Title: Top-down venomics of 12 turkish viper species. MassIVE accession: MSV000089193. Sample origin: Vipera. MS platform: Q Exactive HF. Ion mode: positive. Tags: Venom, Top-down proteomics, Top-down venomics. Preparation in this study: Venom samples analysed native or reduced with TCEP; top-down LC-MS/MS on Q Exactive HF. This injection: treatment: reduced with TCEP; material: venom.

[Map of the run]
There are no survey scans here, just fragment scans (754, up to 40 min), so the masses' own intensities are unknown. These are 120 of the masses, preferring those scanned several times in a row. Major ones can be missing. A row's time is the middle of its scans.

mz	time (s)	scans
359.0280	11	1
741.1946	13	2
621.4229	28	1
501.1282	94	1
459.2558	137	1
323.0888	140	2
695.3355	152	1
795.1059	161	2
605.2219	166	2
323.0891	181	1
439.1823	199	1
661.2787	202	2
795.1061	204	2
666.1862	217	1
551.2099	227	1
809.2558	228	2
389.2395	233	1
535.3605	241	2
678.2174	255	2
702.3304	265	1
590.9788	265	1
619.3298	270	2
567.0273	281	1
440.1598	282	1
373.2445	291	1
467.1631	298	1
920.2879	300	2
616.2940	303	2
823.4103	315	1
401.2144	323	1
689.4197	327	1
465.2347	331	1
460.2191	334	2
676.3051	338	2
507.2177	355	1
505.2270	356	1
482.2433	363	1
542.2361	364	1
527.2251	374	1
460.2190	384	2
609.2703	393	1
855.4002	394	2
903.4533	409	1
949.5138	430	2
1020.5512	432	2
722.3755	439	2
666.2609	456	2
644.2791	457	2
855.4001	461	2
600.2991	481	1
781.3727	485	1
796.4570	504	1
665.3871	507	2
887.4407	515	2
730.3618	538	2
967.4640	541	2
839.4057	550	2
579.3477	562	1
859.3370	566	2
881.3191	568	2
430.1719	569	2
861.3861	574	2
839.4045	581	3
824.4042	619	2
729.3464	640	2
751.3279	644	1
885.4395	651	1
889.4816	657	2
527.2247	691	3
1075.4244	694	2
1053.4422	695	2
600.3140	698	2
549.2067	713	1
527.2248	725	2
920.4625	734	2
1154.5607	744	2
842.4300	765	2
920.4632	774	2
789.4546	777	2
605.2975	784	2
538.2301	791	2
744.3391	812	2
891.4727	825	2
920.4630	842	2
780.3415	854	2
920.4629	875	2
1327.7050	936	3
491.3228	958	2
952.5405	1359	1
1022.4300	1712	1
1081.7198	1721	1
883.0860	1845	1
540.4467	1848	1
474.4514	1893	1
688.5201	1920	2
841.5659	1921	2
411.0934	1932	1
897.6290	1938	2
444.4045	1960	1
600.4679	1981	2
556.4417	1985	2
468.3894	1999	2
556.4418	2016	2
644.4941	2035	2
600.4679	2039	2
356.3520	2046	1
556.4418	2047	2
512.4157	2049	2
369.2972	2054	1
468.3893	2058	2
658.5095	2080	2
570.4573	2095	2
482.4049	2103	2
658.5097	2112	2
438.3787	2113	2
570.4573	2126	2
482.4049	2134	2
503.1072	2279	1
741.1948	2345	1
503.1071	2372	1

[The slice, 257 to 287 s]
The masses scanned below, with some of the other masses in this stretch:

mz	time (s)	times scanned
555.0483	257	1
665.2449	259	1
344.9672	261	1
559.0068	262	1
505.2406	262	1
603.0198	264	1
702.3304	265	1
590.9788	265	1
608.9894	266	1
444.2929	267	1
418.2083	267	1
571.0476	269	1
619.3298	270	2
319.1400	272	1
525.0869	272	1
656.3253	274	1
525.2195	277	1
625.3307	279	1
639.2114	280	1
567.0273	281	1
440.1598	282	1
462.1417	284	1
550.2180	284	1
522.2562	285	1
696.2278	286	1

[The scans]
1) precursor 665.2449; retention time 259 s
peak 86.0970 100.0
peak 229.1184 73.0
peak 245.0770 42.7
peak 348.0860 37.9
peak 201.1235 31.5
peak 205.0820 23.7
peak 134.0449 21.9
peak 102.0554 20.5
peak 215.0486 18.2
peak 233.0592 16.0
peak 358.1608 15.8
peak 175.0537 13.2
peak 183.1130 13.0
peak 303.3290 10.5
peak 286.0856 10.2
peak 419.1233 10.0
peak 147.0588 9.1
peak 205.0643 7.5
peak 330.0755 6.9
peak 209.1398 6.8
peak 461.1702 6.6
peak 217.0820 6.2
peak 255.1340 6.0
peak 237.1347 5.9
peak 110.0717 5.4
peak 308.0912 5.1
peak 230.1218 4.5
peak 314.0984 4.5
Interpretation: Low-mass fragments fit 110.0717 C5H8N3+, 102.0554 C4H8NO2+.

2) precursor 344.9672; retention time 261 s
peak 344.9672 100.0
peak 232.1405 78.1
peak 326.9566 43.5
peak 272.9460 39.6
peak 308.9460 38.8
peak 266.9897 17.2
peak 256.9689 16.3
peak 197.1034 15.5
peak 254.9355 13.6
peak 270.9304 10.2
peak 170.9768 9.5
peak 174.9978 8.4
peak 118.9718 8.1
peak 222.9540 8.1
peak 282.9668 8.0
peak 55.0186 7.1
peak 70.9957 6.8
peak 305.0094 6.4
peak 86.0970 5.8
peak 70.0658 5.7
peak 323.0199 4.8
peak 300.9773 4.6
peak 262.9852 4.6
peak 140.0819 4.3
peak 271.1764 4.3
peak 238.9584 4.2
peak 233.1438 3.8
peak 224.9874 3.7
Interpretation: Likely formula C12H6Cl2N2O6 ([M+H]+, ion C12H7Cl2N2O6+). (p = 0.90).
Chance of each structure for C12H6Cl2N2O6 [M+H]+: niclofolan, O=[N+]([O-])c1cc(Cl)cc(-c2cc(Cl)cc([N+](=O)[O-])c2O)c1O 0.49; 2-chloro-6-(3-chloro-2-hydroxy-5-nitrophenyl)-4-nitrophenol, O=[N+]([O-])c1cc(Cl)c(O)c(-c2cc([N+](=O)[O-])cc(Cl)c2O)c1 0.06; not listed 0.45
Peak formulas, by exact mass: 55.0186 = C3H3O+; 170.9768 = C8H5Cl2+ loss of C4H2N2O6; 174.9978 = C4H3N2O6+ loss of C8H4Cl2; 224.9874 = C11H7Cl2O+ loss of CN2O5; 272.9460 = C9H3Cl2N2O4+ loss of C3H4O2; 282.9668 = C11H5Cl2N2O3+ loss of CH2O3; 300.9773 = C11H7Cl2N2O4+ loss of CO2; 326.9566 = C12H5Cl2N2O5+ loss of H2O; 344.9672 = precursor

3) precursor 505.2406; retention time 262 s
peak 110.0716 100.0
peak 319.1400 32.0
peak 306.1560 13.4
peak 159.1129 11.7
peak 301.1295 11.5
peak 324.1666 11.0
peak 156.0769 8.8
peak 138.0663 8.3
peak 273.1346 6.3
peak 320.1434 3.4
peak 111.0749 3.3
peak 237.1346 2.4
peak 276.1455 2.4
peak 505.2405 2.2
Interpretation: Likely formula C23H32N6O7 ([M+H]+, ion C23H33N6O7+). (p = 1.00). Likely class: Polypeptides.
Chance of each structure for C23H32N6O7 [M+H]+: CC(C)C(NC(=O)C(N)CO)C(=O)NC(Cc1cnc[nH]1)C(=O)NC(Cc1ccc(O)cc1)C(=O)O (in silico) 0.18; not listed 0.82
Peak formulas, by exact mass: 110.0716 = C5H8N3+; 138.0663 = C6H8N3O+; 156.0769 = C6H10N3O2+; 159.1129 = C7H15N2O2+; 273.1346 = C14H17N4O2+; 301.1295 = C15H17N4O3+; 306.1560 = C14H20N5O3+ loss of C9H13NO4; 319.1400 = C15H19N4O4+ loss of C8H14N2O3; 324.1666 = C14H22N5O4+ loss of C9H11NO3; 505.2405 = precursor

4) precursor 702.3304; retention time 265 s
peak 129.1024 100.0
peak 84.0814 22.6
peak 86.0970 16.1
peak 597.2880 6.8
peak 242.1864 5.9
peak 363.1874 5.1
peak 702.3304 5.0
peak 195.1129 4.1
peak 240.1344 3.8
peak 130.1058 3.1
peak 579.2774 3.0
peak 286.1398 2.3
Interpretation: Likely formula C29H47N7O13 ([M+H]+, ion C29H48N7O13+). (p = 0.93).
Peak formulas, by exact mass: 84.0814 = C5H10N+; 86.0970 = C5H12N+; 195.1129 = C10H15N2O2+; 242.1864 = C12H24N3O2+; 363.1874 = C14H27N4O7+; 597.2880 = C26H41N6O10+ loss of C3H7NO3; 702.3304 = precursor

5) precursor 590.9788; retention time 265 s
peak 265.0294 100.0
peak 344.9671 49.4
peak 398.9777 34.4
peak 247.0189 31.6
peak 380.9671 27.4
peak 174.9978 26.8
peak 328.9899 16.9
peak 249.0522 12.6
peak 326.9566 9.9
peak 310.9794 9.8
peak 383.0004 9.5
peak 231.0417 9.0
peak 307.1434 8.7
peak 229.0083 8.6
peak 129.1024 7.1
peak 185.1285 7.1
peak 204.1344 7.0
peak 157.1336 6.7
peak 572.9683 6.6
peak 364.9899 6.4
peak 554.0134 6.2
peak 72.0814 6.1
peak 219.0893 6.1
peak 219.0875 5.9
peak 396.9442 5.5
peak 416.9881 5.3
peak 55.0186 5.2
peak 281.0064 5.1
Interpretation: Low-mass fragments fit 157.1336 C8H17N2O+.

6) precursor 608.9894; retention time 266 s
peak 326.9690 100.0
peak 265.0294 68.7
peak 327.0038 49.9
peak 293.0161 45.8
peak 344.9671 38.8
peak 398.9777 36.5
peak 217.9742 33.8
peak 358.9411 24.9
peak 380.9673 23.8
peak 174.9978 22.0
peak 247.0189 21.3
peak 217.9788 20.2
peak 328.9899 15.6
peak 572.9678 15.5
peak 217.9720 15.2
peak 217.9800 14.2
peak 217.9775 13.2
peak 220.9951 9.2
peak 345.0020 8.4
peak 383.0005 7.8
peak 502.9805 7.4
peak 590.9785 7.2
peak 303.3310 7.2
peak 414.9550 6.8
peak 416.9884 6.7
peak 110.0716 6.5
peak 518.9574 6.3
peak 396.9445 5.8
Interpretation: Neutral losses: 2 H2O to 572.9678. Low-mass fragments fit 110.0716 C5H8N3+.

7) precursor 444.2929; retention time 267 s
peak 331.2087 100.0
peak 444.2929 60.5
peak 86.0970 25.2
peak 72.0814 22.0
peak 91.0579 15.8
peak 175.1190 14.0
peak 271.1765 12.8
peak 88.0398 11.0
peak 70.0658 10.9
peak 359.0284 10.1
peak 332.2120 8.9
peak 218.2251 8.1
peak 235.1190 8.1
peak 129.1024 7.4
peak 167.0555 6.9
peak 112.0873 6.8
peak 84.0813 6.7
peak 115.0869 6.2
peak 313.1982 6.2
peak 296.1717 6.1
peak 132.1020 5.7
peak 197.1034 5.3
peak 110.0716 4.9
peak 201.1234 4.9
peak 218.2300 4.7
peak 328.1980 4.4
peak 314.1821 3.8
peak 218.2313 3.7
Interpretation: Low-mass fragments fit 132.1020 C6H14NO2+, 115.0869 C5H11N2O+, 112.0873 C5H10N3+, 88.0398 C3H6NO2+.

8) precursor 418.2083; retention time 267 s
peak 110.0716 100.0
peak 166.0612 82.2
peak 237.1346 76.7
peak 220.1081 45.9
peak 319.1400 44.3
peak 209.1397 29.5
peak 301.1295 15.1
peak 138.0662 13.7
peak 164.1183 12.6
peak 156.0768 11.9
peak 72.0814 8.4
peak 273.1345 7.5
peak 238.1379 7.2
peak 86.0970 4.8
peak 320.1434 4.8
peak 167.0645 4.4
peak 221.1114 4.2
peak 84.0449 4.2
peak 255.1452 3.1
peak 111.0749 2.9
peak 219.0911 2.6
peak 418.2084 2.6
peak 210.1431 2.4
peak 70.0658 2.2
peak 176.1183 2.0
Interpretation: Likely formula C20H27N5O5 ([M+H]+, ion C20H28N5O5+). (p = 1.00).
Chance of each structure for C20H27N5O5 [M+H]+: CC(C)C(N)C(=O)NC(Cc1cnc[nH]1)C(=O)NC(Cc1ccc(O)cc1)C(=O)O 0.50; not listed 0.50
Peak formulas, by exact mass: 72.0814 = C4H10N+; 84.0449 = C4H6NO+; 86.0970 = C5H12N+; 110.0716 = C5H8N3+; 138.0662 = C6H8N3O+; 156.0768 = C6H10N3O2+; 164.1183 = C9H14N3+; 166.0612 = C7H8N3O2+; 209.1397 = C10H17N4O+; 220.1081 = C11H14N3O2+ loss of C9H14N2O3; 237.1346 = C11H17N4O2+ loss of C9H11NO3; 273.1345 = C14H17N4O2+ loss of C6H11NO3; 301.1295 = C15H17N4O3+ loss of C5H11NO2; 319.1400 = C15H19N4O4+ loss of C5H9NO; 418.2084 = precursor

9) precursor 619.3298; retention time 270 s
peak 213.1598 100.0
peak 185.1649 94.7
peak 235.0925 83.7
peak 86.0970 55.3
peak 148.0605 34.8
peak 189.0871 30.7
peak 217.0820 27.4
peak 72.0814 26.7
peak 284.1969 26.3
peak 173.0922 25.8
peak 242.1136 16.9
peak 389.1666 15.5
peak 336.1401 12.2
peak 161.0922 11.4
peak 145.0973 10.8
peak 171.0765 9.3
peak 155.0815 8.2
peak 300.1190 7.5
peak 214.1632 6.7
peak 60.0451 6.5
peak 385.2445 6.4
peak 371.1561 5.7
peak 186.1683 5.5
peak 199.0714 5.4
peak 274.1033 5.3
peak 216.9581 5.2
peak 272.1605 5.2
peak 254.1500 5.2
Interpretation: Likely formula C26H46N6O11 ([M+H]+, ion C26H47N6O11+). (p = 0.99). Likely class: Polypeptides.
Peak formulas, by exact mass: 60.0451 = C2H6NO+; 72.0814 = C4H10N+; 86.0970 = C5H12N+; 145.0973 = C6H13N2O2+; 148.0605 = C5H10NO4+; 155.0815 = C7H11N2O2+; 161.0922 = C6H13N2O3+; 171.0765 = C7H11N2O3+; 173.0922 = C7H13N2O3+; 185.1649 = C10H21N2O+; 189.0871 = C7H13N2O4+; 199.0714 = C8H11N2O4+; 213.1598 = C11H21N2O2+; 217.0820 = C8H13N2O5+; 235.0925 = C8H15N2O6+; 242.1136 = C10H16N3O4+; 254.1500 = C12H20N3O3+; 272.1605 = C12H22N3O4+; 274.1033 = C10H16N3O6+; 284.1969 = C14H26N3O3+; 300.1190 = C12H18N3O6+; 336.1401 = C12H22N3O8+; 389.1666 = C15H25N4O8+

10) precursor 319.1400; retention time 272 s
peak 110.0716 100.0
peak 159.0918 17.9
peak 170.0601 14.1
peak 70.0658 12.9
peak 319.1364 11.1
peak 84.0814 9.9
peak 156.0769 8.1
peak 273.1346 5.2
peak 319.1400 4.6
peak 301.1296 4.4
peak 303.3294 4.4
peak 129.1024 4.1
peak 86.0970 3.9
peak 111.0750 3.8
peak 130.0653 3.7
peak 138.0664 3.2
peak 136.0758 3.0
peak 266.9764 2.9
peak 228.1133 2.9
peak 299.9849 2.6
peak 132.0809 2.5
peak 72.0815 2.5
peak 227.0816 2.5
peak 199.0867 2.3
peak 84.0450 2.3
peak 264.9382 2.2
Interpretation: Tentatively histidyltyrosine, NC(Cc1cnc[nH]1)C(=O)NC(Cc1ccc(O)cc1)C(=O)O or a related isomer (C15H18N4O4, [M+H]+). (p = 0.51).
Chance of each structure for C15H18N4O4 [M+H]+: histidyltyrosine, NC(Cc1cnc[nH]1)C(=O)NC(Cc1ccc(O)cc1)C(=O)O 0.34; not listed 0.66
Peak formulas, by exact mass: 70.0658 = C4H8N+; 84.0814 = C5H10N+; 110.0716 = C5H8N3+; 156.0769 = C6H10N3O2+ loss of C9H9NO2; 159.0918 = C10H11N2+ loss of C5H8N2O4; 170.0601 = C11H8NO+ loss of C4H11N3O3; 273.1346 = C14H17N4O2+ loss of CH2O2; 301.1296 = C15H17N4O3+ loss of H2O; 319.1400 = precursor

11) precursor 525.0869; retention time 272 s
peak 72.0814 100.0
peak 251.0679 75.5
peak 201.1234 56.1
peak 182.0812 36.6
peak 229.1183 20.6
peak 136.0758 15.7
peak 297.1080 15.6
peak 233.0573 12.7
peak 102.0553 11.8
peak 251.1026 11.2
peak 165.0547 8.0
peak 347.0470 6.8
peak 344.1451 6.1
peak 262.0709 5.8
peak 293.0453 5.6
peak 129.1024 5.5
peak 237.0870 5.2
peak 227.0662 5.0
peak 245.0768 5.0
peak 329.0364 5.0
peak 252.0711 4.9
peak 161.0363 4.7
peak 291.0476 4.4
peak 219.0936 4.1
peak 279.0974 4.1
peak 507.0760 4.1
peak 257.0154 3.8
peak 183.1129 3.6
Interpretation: Low-mass fragments fit 136.0758 C8H10NO+, 102.0553 C4H8NO2+. Possible markers: 136.0758 (tyrosine immonium).

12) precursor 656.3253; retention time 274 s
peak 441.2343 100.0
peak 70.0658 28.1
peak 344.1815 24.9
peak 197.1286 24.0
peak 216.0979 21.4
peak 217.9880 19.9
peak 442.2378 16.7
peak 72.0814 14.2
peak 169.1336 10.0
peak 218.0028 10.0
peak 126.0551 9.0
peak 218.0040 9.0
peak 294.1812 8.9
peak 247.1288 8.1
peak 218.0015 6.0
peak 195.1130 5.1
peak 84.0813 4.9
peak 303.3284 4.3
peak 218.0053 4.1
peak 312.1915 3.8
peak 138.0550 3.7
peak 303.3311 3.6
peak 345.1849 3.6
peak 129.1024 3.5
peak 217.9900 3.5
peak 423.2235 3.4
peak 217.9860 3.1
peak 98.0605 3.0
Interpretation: Best ion formula, uncertain: C28H46N7O11+. The call may need more than this one scan. (p = 0.70).
Peak formulas, by exact mass: 70.0658 = C4H8N+; 72.0814 = C4H10N+; 84.0813 = C5H10N+; 126.0551 = C6H8NO2+; 169.1336 = C9H17N2O+; 195.1130 = C10H15N2O2+; 197.1286 = C10H17N2O2+; 216.0979 = C8H14N3O4+; 218.0040 = C5H4N3O7+; 247.1288 = C10H19N2O5+; 294.1812 = C15H24N3O3+; 344.1815 = C15H26N3O6+

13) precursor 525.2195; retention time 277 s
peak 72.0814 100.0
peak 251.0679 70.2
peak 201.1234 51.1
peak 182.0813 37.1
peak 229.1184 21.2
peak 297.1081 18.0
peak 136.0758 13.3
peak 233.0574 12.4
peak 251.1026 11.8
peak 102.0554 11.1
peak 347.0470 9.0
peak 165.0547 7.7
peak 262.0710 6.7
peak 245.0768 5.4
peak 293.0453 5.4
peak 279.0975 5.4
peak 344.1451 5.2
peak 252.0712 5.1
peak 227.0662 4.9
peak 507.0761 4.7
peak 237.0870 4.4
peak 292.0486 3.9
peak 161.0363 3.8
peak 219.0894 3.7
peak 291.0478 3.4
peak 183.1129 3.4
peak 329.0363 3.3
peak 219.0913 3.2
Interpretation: Low-mass fragments fit 136.0758 C8H10NO+, 102.0554 C4H8NO2+.

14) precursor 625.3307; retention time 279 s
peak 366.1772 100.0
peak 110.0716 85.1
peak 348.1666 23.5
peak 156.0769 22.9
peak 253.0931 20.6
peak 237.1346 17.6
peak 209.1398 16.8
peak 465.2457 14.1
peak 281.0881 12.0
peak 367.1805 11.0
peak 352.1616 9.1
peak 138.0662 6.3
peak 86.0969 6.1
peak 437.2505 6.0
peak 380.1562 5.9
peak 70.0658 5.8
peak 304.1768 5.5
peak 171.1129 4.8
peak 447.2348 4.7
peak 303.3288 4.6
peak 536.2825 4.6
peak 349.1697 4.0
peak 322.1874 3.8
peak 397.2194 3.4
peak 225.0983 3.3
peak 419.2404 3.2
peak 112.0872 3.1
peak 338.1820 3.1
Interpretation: Low-mass fragments fit 156.0769 C6H10N3O2+, 138.0662 C6H8N3O+, 110.0716 C5H8N3+, 86.0969 C5H12N+. Possible markers: 110.0716 (histidine immonium).

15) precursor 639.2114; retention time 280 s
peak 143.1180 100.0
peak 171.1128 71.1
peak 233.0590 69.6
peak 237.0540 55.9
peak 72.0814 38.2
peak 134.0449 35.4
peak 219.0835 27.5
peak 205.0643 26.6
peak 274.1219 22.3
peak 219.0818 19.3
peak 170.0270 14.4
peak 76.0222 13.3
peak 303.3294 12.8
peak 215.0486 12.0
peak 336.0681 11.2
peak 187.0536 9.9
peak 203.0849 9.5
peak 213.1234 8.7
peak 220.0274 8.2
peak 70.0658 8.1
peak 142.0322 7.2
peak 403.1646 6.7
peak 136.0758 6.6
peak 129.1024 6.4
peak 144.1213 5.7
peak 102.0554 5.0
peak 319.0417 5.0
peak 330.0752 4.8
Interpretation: Low-mass fragments fit 171.1128 C8H15N2O2+, 143.1180 C7H15N2O+, 136.0758 C8H10NO+, 102.0554 C4H8NO2+.

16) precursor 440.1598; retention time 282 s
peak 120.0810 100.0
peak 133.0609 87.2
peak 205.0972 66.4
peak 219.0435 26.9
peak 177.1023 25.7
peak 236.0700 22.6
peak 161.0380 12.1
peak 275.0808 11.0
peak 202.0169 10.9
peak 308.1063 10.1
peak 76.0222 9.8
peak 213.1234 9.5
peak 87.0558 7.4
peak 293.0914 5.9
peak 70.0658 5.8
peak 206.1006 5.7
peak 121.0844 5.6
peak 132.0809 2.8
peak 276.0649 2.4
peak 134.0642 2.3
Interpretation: Likely formula C18H25N5O6S ([M+H]+, ion C18H26N5O6S+). (p = 1.00).
Chance of each structure for C18H25N5O6S [M+H]+: NC(=O)CC(NC(=O)C(CS)NC(=O)CNC(=O)C(N)Cc1ccccc1)C(=O)O (in silico) 0.16; not listed 0.84
Peak formulas, by exact mass: 70.0658 = C4H8N+; 76.0222 = C2H6NS+; 87.0558 = C3H7N2O+; 120.0810 = C8H10N+; 133.0609 = C4H9N2O3+; 177.1023 = C10H13N2O+; 202.0169 = C7H8NO4S+; 205.0972 = C11H13N2O2+; 213.1234 = C10H17N2O3+; 308.1063 = C14H18N3O3S+ loss of C4H8N2O3

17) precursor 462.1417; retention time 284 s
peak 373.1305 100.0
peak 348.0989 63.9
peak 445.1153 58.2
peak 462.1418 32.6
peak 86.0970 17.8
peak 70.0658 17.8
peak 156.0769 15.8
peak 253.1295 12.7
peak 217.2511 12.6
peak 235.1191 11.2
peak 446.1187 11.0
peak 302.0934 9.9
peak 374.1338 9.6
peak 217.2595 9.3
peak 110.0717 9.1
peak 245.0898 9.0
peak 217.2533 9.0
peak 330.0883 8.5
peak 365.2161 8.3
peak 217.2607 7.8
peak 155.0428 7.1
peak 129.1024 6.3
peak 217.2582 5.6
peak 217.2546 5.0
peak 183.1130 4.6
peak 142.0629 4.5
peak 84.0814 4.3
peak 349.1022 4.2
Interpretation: Elutes with scan 16, and the two masses fit one molecule, C18H25N5O6S, as [M+H]+ there and [M+Na]+ here. The ion is then C18H25N5NaO6S+.
Peak formulas, by exact mass: 70.0658 = C4H8N+; 84.0814 = C5H10N+; 86.0970 = C5H12N+; 110.0717 = C5H8N3+; 142.0629 = C8H9NNa+; 155.0428 = C4H8N2NaO3+; 156.0769 = C6H10N3O2+; 183.1130 = C9H15N2O2+; 235.1191 = C11H15N4O2+; 245.0898 = C11H14N2NaO3+; 253.1295 = C11H17N4O3+; 302.0934 = C13H17N3NaO2S+ loss of C5H8N2O4; 330.0883 = C14H17N3NaO3S+ loss of C4H8N2O3; 348.0989 = C14H19N3NaO4S+ loss of C4H6N2O2; 373.1305 = C16H22N4NaO3S+ loss of C2H3NO3; 445.1153 = C18H22N4NaO6S+ loss of NH3; 462.1418 = precursor

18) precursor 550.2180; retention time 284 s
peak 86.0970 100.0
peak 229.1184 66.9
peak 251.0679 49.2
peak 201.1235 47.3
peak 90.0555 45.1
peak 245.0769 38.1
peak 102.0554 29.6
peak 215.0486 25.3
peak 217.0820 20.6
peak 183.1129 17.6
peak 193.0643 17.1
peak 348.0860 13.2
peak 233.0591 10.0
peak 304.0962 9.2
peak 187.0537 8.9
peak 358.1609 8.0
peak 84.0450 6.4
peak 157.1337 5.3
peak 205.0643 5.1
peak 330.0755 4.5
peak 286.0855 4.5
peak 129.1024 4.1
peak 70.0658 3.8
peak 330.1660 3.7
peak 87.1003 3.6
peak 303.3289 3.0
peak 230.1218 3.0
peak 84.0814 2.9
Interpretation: Low-mass fragments fit 157.1337 C8H17N2O+, 102.0554 C4H8NO2+, 90.0555 C3H8NO2+.

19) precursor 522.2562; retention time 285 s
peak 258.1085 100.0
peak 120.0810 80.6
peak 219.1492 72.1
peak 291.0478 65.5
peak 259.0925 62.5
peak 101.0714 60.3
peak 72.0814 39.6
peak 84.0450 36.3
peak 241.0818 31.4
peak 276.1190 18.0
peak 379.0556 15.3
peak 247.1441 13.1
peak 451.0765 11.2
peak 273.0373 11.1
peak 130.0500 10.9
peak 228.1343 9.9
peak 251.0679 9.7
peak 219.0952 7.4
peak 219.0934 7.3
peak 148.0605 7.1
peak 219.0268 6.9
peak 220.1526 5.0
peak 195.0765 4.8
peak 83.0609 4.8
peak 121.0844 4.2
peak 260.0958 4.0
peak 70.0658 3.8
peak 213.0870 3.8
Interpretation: Low-mass fragments fit 148.0605 C5H10NO4+, 130.0500 C5H8NO3+, 120.0810 C8H10N+, 101.0714 C4H9N2O+. Possible markers: 120.0810 (phenylalanine immonium).

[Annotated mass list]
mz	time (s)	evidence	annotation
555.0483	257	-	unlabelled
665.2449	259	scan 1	unlabelled
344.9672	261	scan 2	probably C12H6Cl2N2O6 [M+H]+
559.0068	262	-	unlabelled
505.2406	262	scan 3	probably C23H32N6O7 [M+H]+
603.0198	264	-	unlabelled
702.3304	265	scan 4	probably C29H47N7O13 [M+H]+
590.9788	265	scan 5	unlabelled
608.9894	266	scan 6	unlabelled
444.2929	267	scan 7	unlabelled
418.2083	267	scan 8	probably C20H27N5O5 [M+H]+
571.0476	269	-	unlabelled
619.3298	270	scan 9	probably C26H46N6O11 [M+H]+
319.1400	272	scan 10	tentatively histidyltyrosine or an isomer, C15H18N4O4 [M+H]+
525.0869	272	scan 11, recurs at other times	unlabelled (perhaps background, or a peak's tail)
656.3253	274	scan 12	tentatively C28H46N7O11+
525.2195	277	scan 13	unlabelled
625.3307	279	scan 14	unlabelled
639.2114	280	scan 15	unlabelled
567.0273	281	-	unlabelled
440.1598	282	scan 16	probably C18H25N5O6S [M+H]+
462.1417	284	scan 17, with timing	probably [M+Na]+ of the molecule that gives 440.1598 (C18H25N5O6S)
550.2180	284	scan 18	unlabelled
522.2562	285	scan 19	unlabelled
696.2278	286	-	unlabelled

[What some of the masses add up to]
- At 282 s, 2 masses probably come from one molecule, C18H25N5O6S: 440.1598 [M+H]+ and 462.1417 [M+Na]+.